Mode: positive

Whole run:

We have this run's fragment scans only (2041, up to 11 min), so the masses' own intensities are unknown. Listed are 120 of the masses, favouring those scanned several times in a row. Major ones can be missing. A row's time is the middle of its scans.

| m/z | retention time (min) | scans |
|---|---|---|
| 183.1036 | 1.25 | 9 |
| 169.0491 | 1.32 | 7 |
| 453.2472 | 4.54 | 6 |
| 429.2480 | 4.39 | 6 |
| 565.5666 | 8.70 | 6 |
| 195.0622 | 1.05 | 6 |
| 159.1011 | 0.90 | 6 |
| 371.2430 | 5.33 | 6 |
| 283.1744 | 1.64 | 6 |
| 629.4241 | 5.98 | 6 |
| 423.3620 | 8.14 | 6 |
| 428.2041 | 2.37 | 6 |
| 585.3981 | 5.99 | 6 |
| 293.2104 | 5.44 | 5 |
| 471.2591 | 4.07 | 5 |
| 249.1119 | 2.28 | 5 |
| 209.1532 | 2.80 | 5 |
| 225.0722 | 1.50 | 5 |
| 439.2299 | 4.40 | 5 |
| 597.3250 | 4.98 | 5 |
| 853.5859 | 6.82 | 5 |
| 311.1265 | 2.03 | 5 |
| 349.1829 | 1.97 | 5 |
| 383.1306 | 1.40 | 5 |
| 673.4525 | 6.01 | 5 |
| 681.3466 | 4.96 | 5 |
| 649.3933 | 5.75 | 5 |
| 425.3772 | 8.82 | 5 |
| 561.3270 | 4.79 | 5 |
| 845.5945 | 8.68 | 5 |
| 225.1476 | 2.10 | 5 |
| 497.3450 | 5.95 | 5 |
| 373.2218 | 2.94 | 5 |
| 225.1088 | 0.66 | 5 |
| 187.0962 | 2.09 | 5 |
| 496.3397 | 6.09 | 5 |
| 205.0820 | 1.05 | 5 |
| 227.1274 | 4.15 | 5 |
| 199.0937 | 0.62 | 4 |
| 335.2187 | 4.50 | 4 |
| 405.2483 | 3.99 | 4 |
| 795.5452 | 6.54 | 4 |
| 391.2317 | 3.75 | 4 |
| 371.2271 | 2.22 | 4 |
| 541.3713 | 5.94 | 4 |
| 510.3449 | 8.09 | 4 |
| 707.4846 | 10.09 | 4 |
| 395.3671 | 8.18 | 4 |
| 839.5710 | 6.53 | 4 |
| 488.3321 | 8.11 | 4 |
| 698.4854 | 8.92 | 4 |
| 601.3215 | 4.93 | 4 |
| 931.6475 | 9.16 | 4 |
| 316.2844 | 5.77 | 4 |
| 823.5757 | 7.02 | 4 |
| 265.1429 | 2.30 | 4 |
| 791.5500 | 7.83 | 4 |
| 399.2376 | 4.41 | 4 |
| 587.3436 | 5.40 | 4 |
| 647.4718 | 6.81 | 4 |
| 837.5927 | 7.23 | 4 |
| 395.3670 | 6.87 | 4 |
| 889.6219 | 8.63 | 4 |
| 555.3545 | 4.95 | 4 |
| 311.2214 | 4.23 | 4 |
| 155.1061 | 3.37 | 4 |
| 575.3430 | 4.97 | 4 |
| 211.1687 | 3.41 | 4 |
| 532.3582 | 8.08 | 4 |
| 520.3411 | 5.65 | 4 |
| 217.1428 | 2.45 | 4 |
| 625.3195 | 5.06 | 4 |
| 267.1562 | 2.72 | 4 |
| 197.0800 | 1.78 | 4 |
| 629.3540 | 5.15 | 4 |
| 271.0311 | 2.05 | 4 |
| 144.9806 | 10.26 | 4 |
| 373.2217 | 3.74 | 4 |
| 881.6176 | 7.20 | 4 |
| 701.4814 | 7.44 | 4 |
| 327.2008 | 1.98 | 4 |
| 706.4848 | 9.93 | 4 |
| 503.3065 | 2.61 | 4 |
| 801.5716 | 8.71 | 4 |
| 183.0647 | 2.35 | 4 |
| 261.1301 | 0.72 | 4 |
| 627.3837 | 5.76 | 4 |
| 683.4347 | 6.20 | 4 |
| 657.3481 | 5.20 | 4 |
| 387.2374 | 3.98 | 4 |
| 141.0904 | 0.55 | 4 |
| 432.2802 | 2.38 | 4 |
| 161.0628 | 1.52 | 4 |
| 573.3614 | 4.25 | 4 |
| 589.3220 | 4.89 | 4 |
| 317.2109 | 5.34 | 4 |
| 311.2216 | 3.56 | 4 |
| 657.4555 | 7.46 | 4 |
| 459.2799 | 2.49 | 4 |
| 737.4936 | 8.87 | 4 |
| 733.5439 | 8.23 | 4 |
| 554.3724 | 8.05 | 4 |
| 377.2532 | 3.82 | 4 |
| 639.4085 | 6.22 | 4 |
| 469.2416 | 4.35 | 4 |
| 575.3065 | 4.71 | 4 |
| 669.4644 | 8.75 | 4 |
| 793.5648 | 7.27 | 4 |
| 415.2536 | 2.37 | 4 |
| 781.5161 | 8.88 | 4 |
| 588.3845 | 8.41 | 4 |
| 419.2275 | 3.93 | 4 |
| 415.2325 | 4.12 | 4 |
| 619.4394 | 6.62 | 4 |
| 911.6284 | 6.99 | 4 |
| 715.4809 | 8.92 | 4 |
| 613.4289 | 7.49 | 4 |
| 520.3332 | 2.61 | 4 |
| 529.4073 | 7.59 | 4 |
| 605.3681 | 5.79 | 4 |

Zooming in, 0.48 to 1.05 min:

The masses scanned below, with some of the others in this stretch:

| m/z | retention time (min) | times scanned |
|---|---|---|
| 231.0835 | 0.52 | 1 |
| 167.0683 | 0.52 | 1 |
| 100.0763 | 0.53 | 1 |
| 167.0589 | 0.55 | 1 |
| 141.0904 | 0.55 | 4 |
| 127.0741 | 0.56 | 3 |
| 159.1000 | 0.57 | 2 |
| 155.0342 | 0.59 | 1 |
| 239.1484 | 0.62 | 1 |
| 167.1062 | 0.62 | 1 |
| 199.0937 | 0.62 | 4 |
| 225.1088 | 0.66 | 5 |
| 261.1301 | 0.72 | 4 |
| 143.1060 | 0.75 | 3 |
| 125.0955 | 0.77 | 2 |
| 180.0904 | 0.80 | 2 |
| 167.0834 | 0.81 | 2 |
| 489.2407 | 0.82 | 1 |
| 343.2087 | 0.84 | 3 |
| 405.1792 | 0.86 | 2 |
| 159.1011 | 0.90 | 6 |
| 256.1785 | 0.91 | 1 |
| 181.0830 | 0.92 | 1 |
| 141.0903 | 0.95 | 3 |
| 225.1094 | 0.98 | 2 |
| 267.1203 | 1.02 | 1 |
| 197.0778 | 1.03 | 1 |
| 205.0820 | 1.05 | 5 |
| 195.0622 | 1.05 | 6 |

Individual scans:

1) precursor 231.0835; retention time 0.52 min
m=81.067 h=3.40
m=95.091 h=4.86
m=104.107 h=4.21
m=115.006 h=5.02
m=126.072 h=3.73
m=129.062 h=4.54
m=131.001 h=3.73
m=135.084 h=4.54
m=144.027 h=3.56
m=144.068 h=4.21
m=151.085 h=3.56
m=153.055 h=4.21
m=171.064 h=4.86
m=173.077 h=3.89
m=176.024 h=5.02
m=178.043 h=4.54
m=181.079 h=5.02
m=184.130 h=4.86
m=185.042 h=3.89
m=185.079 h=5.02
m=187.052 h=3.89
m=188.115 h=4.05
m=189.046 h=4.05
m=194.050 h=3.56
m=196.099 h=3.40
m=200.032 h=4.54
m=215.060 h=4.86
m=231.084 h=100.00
Tentative composition C8H16NaO6+. This spectrum alone may not be enough to confirm it.

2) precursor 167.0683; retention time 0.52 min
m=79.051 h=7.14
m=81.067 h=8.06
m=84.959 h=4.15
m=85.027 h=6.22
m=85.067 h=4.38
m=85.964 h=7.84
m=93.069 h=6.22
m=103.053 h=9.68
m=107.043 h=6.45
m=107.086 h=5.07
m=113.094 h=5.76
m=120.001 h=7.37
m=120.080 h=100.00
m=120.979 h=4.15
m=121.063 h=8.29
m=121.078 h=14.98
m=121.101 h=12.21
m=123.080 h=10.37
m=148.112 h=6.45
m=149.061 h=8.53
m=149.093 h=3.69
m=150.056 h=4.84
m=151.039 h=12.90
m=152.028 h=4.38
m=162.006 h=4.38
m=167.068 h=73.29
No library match. No confident formula. By mass alone: 123.080 C8H11O+, 103.053 C8H7+, 93.069 C7H9+.

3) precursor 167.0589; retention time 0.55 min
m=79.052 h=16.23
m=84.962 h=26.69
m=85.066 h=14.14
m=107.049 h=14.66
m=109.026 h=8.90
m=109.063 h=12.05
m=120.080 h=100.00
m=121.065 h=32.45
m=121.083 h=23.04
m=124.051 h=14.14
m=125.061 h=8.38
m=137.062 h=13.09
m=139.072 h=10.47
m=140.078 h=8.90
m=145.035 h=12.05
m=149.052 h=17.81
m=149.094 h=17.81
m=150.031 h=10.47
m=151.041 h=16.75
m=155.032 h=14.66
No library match. No confident formula. Losses from the precursor: NH3 to 150.031, HNCO to 124.051. By mass alone: 121.065 C8H9O+, 107.049 C7H7O+.

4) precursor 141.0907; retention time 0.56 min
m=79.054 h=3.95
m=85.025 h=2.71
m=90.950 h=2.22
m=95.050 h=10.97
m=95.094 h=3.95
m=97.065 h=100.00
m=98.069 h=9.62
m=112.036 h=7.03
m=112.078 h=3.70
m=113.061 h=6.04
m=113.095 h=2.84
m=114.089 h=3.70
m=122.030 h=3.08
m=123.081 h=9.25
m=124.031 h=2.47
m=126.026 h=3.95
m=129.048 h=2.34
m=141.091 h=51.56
Ion formula C8H13O2+; adduct and structure open. This scan alone may not settle the call.
Assigned peaks:
97.065 C6H9O+ (loss of C2H4O)
141.091 precursor

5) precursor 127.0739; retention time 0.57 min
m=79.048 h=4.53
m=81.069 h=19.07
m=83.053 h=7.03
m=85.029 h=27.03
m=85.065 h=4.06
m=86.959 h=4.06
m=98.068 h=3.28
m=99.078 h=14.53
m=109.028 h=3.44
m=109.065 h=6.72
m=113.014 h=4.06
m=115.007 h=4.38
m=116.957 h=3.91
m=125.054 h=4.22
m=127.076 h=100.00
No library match. No confident formula. Losses from the precursor: CO to 99.078, CH2O2 to 81.069. By mass alone: 85.065 C5H9O+, 85.029 C4H5O2+, 81.069 C6H9+.

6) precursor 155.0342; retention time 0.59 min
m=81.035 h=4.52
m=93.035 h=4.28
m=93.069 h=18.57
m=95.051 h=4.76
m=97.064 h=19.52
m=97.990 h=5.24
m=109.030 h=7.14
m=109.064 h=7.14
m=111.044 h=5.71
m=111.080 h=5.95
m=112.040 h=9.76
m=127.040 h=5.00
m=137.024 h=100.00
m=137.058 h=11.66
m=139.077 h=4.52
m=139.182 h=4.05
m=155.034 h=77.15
C7H7O4+; most likely C7H6O4 as [M+H]+. No structure assigned.

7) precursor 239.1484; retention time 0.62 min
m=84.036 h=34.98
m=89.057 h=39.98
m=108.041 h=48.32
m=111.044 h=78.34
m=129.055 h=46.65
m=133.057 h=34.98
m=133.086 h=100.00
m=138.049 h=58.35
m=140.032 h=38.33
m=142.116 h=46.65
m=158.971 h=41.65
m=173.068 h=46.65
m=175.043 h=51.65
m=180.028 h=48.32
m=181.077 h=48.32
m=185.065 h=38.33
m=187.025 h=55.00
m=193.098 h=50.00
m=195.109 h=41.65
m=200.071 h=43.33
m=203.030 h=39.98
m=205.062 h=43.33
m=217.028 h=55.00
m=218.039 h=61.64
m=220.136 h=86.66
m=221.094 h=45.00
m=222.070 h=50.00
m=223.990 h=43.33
Ion formula C10H23O6+; adduct and structure open. This scan alone may not settle the call.

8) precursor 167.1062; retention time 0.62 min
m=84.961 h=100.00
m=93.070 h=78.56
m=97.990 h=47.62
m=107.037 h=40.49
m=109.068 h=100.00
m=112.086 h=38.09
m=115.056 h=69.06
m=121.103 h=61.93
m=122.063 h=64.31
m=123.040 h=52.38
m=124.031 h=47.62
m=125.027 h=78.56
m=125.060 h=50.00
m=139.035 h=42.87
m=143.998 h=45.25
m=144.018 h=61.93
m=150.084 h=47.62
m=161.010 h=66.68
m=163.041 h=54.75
Tentative composition C10H15O2+. This scan alone may not settle the call.

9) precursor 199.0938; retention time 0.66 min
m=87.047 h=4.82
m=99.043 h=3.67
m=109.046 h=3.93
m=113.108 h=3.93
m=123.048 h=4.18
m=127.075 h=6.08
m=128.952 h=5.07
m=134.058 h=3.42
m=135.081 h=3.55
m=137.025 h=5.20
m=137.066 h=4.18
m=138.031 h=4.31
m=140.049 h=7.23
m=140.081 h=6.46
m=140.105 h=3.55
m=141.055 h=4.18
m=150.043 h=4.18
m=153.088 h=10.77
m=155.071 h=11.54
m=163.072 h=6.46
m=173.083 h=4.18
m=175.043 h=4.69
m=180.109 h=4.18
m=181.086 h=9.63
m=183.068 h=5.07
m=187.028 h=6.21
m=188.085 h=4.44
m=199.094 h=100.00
Tentative composition C8H16NaO4+. This scan alone may not settle the call.

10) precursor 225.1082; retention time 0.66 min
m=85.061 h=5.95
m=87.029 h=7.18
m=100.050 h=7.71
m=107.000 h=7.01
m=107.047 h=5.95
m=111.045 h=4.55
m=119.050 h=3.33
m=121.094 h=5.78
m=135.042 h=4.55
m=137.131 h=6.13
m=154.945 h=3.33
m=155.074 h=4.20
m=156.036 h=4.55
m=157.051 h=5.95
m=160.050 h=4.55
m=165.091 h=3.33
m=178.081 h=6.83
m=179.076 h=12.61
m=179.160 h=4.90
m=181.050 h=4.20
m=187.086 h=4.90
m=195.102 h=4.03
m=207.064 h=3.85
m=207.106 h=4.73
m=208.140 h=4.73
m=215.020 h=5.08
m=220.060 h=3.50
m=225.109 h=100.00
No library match. No confident formula. By mass alone: 100.050 C3H6N3O+.

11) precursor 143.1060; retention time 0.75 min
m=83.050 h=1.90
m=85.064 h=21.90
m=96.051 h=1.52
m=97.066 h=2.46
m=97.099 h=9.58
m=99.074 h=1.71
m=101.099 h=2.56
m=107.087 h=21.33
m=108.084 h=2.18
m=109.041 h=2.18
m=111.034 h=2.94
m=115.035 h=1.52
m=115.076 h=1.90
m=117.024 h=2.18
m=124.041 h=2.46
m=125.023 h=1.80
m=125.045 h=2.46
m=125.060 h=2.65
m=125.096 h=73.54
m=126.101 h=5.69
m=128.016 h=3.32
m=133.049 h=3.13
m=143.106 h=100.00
C8H15O2+; most likely C8H14O2 as [M+H]+. No structure assigned. This scan alone may not settle the call.
Assigned peaks:
85.064 C5H9O+ (loss of C3H6O)
125.096 C8H13O+ (loss of H2O)
143.106 precursor
Structure candidates for C8H14O2 [M+H]+, most likely first:
0.08 gamma-Octanolactone, CCCCC1CCC(=O)O1
0.03 3,6-Octanedione, CCC(=O)CCC(=O)CC
0.03 6-methylheptane-2,5-dione, CC(=O)CCC(=O)C(C)C
0.03 3-methylheptane-2,6-dione, CC(=O)CCC(C)C(C)=O
0.03 2,5-Octanedione, CCCC(=O)CCC(C)=O
0.80 none of these

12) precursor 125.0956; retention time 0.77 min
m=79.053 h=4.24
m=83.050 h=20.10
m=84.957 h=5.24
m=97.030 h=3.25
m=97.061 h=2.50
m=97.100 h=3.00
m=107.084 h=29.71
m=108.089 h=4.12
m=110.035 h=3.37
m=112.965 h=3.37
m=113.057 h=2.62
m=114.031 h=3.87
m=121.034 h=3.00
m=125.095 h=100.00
Ion formula C8H13O+; adduct and structure open. This scan alone may not settle the call.

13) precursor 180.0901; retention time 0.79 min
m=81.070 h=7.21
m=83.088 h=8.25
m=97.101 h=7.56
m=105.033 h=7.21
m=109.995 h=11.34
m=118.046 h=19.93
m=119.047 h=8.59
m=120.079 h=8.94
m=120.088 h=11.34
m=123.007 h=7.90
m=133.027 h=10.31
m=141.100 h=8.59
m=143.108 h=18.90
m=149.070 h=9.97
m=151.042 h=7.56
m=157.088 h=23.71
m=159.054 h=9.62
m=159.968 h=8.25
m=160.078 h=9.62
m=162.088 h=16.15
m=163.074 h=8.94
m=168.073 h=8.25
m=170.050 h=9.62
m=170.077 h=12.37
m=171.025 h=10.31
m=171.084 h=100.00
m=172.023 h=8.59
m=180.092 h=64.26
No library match. No confident formula.

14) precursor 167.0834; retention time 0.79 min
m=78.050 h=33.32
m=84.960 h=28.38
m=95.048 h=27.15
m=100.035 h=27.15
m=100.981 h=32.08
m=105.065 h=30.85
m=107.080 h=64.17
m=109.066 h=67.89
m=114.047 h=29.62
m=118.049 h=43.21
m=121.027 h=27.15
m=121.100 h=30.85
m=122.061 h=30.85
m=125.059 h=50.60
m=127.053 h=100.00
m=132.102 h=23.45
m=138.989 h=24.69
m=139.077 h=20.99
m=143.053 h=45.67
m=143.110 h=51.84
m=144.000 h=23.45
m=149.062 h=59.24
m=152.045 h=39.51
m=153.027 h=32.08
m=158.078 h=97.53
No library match. No confident formula. Losses from the precursor: CH3NO to 122.061. By mass alone: 105.065 C3H9N2O2+.

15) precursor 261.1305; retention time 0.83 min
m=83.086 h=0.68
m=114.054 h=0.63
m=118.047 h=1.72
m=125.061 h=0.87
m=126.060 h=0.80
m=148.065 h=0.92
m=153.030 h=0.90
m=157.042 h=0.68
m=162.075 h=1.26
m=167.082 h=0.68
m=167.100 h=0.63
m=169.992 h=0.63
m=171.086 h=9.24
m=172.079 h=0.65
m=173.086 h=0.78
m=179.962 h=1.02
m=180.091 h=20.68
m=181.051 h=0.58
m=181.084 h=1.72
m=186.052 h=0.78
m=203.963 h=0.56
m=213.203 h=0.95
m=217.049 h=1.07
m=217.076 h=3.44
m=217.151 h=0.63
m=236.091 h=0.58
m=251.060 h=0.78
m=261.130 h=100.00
Tentative composition C10H22NaO6+. This ion alone may not settle the call.

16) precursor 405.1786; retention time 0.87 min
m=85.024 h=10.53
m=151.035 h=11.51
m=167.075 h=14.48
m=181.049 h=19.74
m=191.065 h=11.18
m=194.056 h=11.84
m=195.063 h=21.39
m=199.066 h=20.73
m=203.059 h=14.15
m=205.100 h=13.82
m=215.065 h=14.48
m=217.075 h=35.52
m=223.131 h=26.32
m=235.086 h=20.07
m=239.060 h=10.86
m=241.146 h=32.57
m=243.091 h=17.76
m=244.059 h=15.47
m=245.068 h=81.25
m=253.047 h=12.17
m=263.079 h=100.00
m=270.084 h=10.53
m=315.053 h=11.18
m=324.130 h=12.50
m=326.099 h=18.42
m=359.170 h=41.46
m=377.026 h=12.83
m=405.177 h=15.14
Tentative composition C24H25N2O4+. This scan alone may not settle the call.

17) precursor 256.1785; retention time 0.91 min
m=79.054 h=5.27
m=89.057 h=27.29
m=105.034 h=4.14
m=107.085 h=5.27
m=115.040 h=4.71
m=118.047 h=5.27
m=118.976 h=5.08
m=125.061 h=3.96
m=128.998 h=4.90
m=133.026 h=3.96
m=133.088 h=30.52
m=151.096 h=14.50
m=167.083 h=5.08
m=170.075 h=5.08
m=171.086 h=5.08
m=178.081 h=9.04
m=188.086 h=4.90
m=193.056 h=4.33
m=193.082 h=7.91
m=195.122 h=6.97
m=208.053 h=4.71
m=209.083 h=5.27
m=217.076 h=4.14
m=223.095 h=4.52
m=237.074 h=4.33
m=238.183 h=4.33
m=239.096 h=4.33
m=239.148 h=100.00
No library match. No confident formula. By mass alone: 107.085 C8H11+, 79.054 C6H7+.

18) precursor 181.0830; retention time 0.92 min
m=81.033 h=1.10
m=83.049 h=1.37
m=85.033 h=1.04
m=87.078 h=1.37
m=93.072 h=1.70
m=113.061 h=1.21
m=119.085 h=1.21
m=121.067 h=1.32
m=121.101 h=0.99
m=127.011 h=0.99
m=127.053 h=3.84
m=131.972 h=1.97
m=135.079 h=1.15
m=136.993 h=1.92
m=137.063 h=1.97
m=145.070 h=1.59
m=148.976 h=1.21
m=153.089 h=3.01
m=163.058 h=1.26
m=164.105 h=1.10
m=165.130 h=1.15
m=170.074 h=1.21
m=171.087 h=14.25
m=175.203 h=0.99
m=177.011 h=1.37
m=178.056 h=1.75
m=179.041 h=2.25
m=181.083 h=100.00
Tentative composition C8H14NaO3+. This scan alone may not settle the call.

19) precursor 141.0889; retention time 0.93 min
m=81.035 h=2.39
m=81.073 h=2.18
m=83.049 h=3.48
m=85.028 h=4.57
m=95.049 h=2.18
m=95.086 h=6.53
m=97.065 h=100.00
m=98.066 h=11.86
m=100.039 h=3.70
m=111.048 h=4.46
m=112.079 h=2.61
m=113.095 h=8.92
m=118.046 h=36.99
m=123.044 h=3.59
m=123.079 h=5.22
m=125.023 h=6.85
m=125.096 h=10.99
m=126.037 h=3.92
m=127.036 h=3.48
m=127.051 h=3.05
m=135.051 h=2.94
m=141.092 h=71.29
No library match. No confident formula. By mass alone: 125.096 C8H13O+, 97.065 C6H9O+.

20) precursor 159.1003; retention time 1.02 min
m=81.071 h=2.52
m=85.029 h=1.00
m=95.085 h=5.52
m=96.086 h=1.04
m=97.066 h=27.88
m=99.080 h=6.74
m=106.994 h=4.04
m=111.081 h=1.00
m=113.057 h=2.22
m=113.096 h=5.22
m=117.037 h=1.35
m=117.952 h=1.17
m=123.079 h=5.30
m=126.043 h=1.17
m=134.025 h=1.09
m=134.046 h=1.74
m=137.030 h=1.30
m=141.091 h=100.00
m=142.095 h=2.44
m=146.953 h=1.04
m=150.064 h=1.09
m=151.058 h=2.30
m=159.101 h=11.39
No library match. No confident formula. By mass alone: 141.091 C8H13O2+, 113.096 C7H13O+, 95.085 C7H11+.

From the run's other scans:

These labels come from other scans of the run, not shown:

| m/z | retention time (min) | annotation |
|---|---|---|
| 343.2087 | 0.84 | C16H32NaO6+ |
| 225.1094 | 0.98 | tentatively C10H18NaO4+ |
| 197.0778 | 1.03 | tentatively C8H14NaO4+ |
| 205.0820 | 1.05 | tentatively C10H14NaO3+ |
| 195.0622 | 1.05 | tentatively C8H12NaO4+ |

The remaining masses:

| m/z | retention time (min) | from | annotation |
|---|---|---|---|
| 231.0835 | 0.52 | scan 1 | tentatively C8H16NaO6+ |
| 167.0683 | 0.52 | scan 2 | unknown |
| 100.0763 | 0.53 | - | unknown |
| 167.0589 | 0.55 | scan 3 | unknown |
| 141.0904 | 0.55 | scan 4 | probably C8H13O2+ |
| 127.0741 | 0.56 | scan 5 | unknown |
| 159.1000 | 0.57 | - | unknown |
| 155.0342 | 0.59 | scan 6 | probably C7H6O4 [M+H]+ |
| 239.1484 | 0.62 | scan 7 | probably C10H23O6+ |
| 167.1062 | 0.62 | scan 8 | tentatively C10H15O2+ |
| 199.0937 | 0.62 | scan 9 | tentatively C8H16NaO4+ |
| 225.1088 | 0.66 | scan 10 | unknown |
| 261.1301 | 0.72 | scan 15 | tentatively C10H22NaO6+ |
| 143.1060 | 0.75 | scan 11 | probably C8H14O2 [M+H]+ |
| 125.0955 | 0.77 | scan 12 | probably C8H13O+ |
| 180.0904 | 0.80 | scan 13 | unknown |
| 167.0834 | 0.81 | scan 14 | unknown |
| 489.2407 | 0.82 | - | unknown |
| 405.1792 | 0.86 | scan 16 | tentatively C24H25N2O4+ |
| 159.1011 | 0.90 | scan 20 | unknown |
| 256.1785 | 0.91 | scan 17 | unknown |
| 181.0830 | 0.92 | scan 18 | tentatively C8H14NaO3+ |
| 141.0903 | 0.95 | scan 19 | unknown |
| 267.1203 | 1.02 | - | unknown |